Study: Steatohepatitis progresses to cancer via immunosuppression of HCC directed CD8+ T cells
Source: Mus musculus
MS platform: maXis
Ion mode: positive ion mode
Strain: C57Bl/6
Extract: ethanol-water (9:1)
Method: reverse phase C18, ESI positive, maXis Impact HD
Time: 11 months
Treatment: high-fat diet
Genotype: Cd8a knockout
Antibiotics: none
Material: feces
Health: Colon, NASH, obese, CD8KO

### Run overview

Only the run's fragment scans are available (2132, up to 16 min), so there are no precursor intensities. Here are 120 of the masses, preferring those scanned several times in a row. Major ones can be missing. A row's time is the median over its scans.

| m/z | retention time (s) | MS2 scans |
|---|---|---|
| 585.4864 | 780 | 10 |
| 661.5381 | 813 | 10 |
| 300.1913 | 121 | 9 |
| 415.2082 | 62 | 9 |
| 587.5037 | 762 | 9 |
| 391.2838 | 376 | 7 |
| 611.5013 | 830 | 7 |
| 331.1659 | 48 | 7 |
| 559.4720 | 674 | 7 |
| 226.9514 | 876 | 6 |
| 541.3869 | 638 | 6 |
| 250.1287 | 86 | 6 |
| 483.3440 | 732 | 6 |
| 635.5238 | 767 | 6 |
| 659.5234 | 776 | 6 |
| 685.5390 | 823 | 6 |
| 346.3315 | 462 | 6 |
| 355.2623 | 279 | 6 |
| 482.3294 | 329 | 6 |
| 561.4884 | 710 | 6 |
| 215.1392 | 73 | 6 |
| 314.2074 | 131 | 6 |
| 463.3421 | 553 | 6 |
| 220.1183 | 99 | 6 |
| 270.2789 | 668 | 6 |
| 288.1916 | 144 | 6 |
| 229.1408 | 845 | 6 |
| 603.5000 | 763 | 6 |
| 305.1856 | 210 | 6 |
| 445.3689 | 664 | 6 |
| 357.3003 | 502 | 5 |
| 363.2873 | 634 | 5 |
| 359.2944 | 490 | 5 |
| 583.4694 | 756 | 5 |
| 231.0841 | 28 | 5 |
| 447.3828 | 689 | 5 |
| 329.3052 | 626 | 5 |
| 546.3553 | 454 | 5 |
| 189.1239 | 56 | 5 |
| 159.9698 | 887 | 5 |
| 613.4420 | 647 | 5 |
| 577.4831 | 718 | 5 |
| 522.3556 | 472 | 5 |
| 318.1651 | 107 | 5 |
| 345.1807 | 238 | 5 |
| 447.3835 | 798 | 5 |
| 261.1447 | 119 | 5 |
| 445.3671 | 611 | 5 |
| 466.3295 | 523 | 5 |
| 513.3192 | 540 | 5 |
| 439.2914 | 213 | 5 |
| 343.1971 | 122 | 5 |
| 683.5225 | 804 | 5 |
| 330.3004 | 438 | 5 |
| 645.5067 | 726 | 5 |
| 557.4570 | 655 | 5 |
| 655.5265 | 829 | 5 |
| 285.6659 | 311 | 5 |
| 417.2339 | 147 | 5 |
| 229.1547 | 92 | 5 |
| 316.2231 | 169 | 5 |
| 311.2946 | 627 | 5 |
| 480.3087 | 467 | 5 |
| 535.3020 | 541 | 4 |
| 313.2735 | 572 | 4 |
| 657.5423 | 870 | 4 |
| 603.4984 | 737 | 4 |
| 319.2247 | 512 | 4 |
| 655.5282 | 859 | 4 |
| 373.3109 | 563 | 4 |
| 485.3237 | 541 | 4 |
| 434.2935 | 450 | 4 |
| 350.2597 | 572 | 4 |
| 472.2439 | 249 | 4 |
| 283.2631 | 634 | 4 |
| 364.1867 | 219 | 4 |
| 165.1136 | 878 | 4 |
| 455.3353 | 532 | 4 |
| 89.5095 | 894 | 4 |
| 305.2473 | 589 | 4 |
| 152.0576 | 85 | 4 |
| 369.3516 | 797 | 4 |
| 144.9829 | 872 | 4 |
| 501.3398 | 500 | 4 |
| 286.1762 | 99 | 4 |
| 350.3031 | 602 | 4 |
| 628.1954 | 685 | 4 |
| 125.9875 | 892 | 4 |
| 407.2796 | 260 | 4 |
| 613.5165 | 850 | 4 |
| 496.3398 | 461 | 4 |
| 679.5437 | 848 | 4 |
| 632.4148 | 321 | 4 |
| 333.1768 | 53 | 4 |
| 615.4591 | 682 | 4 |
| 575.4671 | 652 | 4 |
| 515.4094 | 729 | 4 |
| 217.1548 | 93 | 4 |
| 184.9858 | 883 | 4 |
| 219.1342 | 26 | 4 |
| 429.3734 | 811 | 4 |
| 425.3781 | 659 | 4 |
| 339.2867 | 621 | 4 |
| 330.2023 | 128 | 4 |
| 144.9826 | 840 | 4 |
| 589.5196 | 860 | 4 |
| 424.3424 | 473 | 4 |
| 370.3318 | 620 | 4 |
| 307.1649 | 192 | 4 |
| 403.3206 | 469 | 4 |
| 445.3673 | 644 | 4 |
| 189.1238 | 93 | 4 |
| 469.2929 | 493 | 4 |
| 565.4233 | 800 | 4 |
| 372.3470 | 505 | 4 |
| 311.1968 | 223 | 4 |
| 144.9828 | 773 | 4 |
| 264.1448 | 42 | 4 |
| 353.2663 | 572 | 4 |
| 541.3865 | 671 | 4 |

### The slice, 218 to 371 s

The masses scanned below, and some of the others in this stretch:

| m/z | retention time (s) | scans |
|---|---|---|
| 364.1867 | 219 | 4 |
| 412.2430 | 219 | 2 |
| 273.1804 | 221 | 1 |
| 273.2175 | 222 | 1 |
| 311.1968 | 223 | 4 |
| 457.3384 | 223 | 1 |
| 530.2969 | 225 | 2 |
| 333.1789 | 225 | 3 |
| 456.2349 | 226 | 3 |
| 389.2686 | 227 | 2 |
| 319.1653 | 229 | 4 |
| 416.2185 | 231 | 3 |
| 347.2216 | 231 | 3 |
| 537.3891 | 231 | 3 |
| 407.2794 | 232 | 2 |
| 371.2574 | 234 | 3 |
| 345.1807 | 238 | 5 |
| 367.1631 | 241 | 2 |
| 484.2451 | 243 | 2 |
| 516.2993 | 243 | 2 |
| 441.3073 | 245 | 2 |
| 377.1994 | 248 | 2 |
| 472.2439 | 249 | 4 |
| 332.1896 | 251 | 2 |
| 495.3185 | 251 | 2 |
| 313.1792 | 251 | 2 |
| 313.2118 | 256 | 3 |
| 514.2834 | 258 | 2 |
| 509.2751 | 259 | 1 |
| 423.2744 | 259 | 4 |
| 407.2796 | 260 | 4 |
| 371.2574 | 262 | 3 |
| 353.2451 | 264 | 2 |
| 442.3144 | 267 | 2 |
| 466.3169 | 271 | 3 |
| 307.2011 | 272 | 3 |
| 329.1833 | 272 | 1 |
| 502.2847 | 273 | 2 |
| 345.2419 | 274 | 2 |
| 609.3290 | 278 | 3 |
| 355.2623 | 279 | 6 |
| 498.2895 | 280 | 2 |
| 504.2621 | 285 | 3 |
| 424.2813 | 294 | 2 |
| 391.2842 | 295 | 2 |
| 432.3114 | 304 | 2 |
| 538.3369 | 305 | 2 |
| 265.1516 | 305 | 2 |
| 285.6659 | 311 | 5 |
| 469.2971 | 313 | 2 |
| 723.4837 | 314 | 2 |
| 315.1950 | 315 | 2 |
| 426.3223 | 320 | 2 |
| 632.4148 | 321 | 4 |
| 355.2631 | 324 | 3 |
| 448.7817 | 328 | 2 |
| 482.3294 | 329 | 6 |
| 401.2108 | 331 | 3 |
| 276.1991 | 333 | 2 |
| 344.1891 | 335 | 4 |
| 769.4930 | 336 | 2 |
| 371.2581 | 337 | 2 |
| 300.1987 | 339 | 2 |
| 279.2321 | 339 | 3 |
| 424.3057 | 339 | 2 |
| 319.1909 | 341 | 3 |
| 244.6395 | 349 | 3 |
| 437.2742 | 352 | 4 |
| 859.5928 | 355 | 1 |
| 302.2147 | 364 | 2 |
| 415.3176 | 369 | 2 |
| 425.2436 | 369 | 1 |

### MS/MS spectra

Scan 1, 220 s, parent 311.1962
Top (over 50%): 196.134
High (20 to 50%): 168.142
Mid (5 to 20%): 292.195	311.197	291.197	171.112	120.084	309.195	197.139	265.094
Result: C16H27N2O4+; most likely C16H26N2O4 as [M+H]+. No structure assigned.
Peak formulas, by exact mass: 311.197 precursor; 196.134 C11H18NO2+

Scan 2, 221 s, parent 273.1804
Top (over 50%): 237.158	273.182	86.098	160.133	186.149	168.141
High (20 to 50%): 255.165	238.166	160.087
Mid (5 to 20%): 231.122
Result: Ion formula probably C13H25N2O4+. This scan alone may not settle the call.

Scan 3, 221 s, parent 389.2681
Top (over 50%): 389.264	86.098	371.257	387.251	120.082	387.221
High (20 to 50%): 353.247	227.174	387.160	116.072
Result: Formula: undetermined. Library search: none.

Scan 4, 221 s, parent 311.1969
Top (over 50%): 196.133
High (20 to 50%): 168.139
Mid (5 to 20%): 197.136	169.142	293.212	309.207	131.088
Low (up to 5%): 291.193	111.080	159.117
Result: Ion formula probably C16H27N2O4+. This scan alone may not settle the call.

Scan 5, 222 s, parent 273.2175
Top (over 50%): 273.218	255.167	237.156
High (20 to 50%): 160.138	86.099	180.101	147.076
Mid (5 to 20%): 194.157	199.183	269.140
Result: Ion formula probably C14H29N2O3+. This scan alone may not settle the call. Some main peaks are unassigned, so the spectrum may be mixed.

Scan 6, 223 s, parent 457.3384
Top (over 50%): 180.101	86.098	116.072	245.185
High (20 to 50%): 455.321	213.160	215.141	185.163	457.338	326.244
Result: Ion formula probably C23H45N4O5+. This scan alone may not settle the call.

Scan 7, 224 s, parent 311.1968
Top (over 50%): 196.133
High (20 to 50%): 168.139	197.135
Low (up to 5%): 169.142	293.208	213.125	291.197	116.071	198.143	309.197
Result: Ion formula probably C16H27N2O4+. This scan alone may not settle the call.

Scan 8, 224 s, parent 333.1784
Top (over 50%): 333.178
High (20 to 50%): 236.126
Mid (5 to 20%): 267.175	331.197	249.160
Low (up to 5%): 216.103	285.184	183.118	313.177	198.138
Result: Appears at about the same time as scan 1, and together they fit one molecule, C16H26N2O4, as [M+H]+ there and [M+Na]+ here. So this ion is probably C16H26N2NaO4+.
Peak formulas, by exact mass: 333.178 precursor; 285.184 C14H25N2O4+; 249.160 C12H22N2NaO2+; 236.126 C11H19NNaO3+; 216.103 C13H14NO2+; 183.118 C14H15+

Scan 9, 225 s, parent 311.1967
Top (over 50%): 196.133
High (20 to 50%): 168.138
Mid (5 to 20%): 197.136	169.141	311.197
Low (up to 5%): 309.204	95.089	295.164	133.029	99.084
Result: C16H27N2O4+; most likely C16H26N2O4 as [M+H]+. No structure assigned.
Structure candidates for C16H26N2O4 [M+H]+, most likely first: CC(C)(C)CC(=O)N1CCCC1C(=O)N1CCC(C(=O)O)C1 0.13; CCCCCC(=O)N1CCCC1C(=O)N1CCCC1C(=O)O (in silico) 0.06; something else 0.81
Peak formulas, by exact mass: 311.197 precursor; 196.133 C11H18NO2+; 168.138 C10H18NO+

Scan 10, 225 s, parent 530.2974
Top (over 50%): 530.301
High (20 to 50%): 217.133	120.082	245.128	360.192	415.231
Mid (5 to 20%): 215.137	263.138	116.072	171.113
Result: Ion formula probably C27H40N5O6+.
Structure candidates for C27H39N5O6 [M+H]+, most likely first: CC(C)CC(N)C(=O)NCC(=O)N1CCCC1C(=O)NC(Cc1ccccc1)C(=O)N1CCCC1C(=O)O (in silico) 0.05; CC(NC(=O)C(N)C(C)C)C(=O)N1CCCC1C(=O)NC(Cc1ccccc1)C(=O)N1CCCC1C(=O)O 0.03; CNCCCCC(NC=O)C(=O)N1CCCC1C(=O)NC(Cc1ccccc1)C(=O)N1CCCC1C(=O)O (in silico) 0.03; something else 0.89
Peak formulas, by exact mass: 530.301 precursor; 360.192 C19H26N3O4+; 171.113 C8H15N2O2+; 120.082 C8H10N+; 116.072 C5H10NO2+

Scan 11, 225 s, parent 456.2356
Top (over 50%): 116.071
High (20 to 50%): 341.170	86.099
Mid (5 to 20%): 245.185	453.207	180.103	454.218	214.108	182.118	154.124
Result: By mass alone: 154.124 C9H16NO+, 116.071 C5H10NO2+. Formula: undetermined. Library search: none.

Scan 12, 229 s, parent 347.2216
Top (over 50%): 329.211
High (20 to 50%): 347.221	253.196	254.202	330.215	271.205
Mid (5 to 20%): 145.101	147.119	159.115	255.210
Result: Composition C21H31O4+; not identified further. This scan alone may not settle the call.

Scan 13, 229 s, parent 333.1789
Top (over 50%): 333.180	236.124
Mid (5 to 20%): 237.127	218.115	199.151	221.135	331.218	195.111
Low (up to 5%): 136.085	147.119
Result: Appears at about the same time as scan 1, and the two masses fit one molecule, C16H26N2O4, as [M+H]+ there and [M+Na]+ here. That would make the ion C16H26N2NaO4+.

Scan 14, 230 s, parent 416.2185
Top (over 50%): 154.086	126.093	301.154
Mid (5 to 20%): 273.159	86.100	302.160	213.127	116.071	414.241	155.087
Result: Ion formula probably C22H30N3O5+.
Peak formulas, by exact mass: 213.127 C13H15N3+•; 154.086 C8H12NO2+; 126.093 C7H12NO+; 116.071 C5H10NO2+

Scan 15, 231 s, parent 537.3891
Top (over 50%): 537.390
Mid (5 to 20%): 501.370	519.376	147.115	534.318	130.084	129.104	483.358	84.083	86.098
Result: Composition C30H53N2O6+; not identified further.

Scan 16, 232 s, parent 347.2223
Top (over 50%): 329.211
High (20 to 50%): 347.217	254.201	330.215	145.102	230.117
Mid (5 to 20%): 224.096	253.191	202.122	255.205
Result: Composition C21H31O4+; not identified further.

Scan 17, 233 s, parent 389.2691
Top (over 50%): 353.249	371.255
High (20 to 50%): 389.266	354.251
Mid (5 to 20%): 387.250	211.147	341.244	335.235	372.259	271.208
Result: Composition C24H37O4+; not identified further.

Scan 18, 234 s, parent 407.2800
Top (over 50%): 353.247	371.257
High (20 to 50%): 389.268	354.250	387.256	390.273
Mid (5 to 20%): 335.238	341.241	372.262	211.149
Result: Composition C24H39O5+; not identified further. This scan alone may not settle the call.

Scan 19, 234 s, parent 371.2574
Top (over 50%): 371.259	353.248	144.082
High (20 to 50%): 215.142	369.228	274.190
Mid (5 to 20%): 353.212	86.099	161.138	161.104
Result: Ion formula probably C24H35O3+.

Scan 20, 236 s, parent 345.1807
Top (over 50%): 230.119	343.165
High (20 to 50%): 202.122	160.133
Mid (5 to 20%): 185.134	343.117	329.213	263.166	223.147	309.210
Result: C19H25N2O4+; most likely C19H24N2O4 as [M+H]+. No structure assigned.

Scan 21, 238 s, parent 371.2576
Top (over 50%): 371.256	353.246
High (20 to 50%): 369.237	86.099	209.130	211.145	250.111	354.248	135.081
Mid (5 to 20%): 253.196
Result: Formula: undetermined. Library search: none.

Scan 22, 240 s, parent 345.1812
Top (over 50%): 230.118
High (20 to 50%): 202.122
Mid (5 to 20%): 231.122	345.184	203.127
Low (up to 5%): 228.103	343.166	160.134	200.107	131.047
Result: C19H25N2O4+; most likely C19H24N2O4 as [M+H]+. No structure assigned. This scan alone may not settle the call.
Peak formulas, by exact mass: 345.184 precursor; 230.118 C14H16NO2+; 228.103 C14H14NO2+

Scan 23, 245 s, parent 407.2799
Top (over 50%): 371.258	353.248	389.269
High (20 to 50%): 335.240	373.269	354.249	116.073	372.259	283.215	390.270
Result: C24H39O5+; most likely C24H38O5 as [M+H]+. No structure assigned.

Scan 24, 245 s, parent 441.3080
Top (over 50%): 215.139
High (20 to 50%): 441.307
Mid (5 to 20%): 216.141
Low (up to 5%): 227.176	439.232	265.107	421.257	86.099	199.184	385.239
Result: C22H41N4O5+; most likely C22H40N4O5 as [M+H]+. No structure assigned. Class: Polypeptides. This scan alone may not settle the call.
Structure candidates for C22H40N4O5 [M+H]+, most likely first: CCC(C)C(NC(=O)C(N)CC(C)C)C(=O)N1CCCC1C(=O)NC(C(=O)O)C(C)C (in silico) 0.04; CC(C)CC(N)C(=O)NC(CC(C)C)C(=O)N1CCCC1C(=O)NC(C(=O)O)C(C)C (in silico) 0.04; CCC(C)C(N)C(=O)NC(C(=O)N1CCCC1C(=O)NC(C(=O)O)C(C)C)C(C)CC (in silico) 0.03; something else 0.89
Peak formulas, by exact mass: 441.307 precursor; 215.139 C10H19N2O3+

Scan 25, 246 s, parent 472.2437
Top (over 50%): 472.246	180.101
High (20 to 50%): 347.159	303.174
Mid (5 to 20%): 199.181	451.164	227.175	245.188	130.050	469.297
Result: By mass alone: 130.050 C5H8NO3+. Formula: undetermined. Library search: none.

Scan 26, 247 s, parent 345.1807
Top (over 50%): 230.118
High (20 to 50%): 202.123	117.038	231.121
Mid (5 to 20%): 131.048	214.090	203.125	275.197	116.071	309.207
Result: C19H25N2O4+; most likely C19H24N2O4 as [M+H]+. No structure assigned.
Peak formulas, by exact mass: 230.118 C14H16NO2+; 202.123 C13H16NO+; 116.071 C5H10NO2+

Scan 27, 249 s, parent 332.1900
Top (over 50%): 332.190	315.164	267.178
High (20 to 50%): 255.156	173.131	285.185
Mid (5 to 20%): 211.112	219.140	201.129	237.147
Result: Ion formula probably C16H30NO4S+. This scan alone may not settle the call.

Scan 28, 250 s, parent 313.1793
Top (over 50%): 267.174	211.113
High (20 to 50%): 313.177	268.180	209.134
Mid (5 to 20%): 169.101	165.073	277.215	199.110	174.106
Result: Ion formula probably C20H25O3+.

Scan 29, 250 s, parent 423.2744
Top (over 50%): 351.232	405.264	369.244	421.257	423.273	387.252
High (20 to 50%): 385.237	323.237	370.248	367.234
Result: Neutral losses: 3 H2O to 369.244. Formula: undetermined. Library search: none.

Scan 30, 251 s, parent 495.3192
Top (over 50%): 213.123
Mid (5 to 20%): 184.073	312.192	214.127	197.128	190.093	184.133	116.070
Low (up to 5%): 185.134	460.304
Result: Ion formula probably C25H43N4O6+.
Peak formulas, by exact mass: 213.123 C10H17N2O3+; 197.128 C10H17N2O2+; 185.134 C14H17+; 184.133 C10H18NO2+

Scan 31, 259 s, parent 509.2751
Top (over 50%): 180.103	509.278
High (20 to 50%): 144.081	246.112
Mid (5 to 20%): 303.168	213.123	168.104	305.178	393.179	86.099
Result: By mass alone: 144.081 C10H10N+. Formula: undetermined. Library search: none.

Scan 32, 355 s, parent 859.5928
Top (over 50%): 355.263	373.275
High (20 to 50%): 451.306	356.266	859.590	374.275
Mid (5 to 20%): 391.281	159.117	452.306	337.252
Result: Ion formula probably C50H83O11+.
Peak formulas, by exact mass: 859.590 precursor; 451.306 C26H43O6+; 373.275 C24H37O3+; 355.263 C24H35O2+; 159.117 C12H15+

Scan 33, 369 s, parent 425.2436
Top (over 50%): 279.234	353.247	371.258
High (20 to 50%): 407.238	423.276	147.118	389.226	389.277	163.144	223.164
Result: By mass alone: 163.144 C7H19N2O2+, 147.118 C11H15+. Formula: undetermined. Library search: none.

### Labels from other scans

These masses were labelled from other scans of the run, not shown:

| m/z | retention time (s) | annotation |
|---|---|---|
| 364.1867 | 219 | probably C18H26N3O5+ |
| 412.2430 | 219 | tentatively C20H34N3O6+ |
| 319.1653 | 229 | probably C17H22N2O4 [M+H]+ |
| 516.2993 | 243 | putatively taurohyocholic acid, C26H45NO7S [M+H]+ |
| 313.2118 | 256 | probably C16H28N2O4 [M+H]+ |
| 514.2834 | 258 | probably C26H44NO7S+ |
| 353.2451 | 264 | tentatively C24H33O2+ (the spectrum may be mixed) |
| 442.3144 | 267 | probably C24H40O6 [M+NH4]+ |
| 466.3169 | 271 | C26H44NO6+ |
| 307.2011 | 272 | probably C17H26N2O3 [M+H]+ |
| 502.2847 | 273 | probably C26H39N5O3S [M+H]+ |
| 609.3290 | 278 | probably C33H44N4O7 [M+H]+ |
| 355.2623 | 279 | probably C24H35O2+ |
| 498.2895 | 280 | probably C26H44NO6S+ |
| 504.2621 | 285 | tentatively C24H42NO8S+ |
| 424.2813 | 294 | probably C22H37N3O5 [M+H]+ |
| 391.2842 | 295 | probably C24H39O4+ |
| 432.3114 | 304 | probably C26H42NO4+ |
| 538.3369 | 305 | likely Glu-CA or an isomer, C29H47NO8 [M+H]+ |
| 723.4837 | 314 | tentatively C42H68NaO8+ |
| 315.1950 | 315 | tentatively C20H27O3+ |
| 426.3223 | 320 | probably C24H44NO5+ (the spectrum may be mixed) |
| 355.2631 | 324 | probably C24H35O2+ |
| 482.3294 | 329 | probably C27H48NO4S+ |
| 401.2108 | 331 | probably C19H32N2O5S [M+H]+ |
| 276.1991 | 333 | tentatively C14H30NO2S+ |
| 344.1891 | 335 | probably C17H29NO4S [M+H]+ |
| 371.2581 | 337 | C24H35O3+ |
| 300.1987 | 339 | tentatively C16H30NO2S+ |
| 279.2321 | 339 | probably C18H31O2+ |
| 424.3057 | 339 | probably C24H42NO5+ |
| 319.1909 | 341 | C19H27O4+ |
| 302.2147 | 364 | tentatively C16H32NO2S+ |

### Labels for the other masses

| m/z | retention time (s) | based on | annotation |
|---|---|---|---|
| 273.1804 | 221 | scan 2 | tentatively C13H25N2O4+ |
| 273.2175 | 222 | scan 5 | tentatively C14H29N2O3+ (the spectrum may be mixed) |
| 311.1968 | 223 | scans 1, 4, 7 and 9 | probably C16H26N2O4 [M+H]+ |
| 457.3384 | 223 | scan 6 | tentatively C23H45N4O5+ |
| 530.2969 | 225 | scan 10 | tentatively C27H40N5O6+ |
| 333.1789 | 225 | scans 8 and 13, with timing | probably [M+Na]+ of the molecule that gives 311.1968 (C16H26N2O4) |
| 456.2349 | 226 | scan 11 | unknown |
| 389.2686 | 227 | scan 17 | probably C24H37O4+ |
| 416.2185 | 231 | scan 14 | tentatively C22H30N3O5+ |
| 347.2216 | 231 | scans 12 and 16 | probably C21H31O4+ |
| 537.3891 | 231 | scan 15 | probably C30H53N2O6+ |
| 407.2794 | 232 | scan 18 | probably C24H39O5+ |
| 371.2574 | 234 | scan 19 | tentatively C24H35O3+ |
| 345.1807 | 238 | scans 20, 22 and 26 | probably C19H24N2O4 [M+H]+ |
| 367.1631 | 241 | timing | probably [M+Na]+ of the molecule that gives 345.1807 (C19H24N2O4) |
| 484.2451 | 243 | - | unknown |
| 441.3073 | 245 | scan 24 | probably C22H40N4O5 [M+H]+ |
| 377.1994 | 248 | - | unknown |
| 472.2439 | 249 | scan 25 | unknown |
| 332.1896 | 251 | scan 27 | tentatively C16H30NO4S+ |
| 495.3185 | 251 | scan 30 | tentatively C25H43N4O6+ |
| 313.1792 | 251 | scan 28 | tentatively C20H25O3+ |
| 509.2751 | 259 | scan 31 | unknown |
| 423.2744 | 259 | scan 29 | unknown |
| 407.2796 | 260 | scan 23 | probably C24H38O5 [M+H]+ |
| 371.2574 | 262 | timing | probably [M+H-2H2O]+ of the molecule that gives 407.2796 (C24H38O5) |
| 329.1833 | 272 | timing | probably [M+Na]+ of the molecule that gives 307.2011 (C17H26N2O3) |
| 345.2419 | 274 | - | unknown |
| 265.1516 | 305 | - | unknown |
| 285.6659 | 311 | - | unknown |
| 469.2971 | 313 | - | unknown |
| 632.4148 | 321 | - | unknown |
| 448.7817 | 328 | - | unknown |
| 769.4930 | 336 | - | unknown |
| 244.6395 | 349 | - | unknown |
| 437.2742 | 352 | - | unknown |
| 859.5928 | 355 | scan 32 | tentatively C50H83O11+ |
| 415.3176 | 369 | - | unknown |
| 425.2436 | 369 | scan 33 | unknown |

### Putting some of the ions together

- At 223 s, 2 masses probably come from one molecule, C16H26N2O4: 311.1968 [M+H]+ and 333.1789 [M+Na]+.
- At 238 s, 2 masses probably come from one molecule, C19H24N2O4: 345.1807 [M+H]+ and 367.1631 [M+Na]+.
- At 260 s, 2 masses probably come from one molecule, C24H38O5: 407.2796 [M+H]+ and 371.2574 [M+H-2H2O]+.
- At 272 s, 2 masses probably come from one molecule, C17H26N2O3: 307.2011 [M+H]+ and 329.1833 [M+Na]+.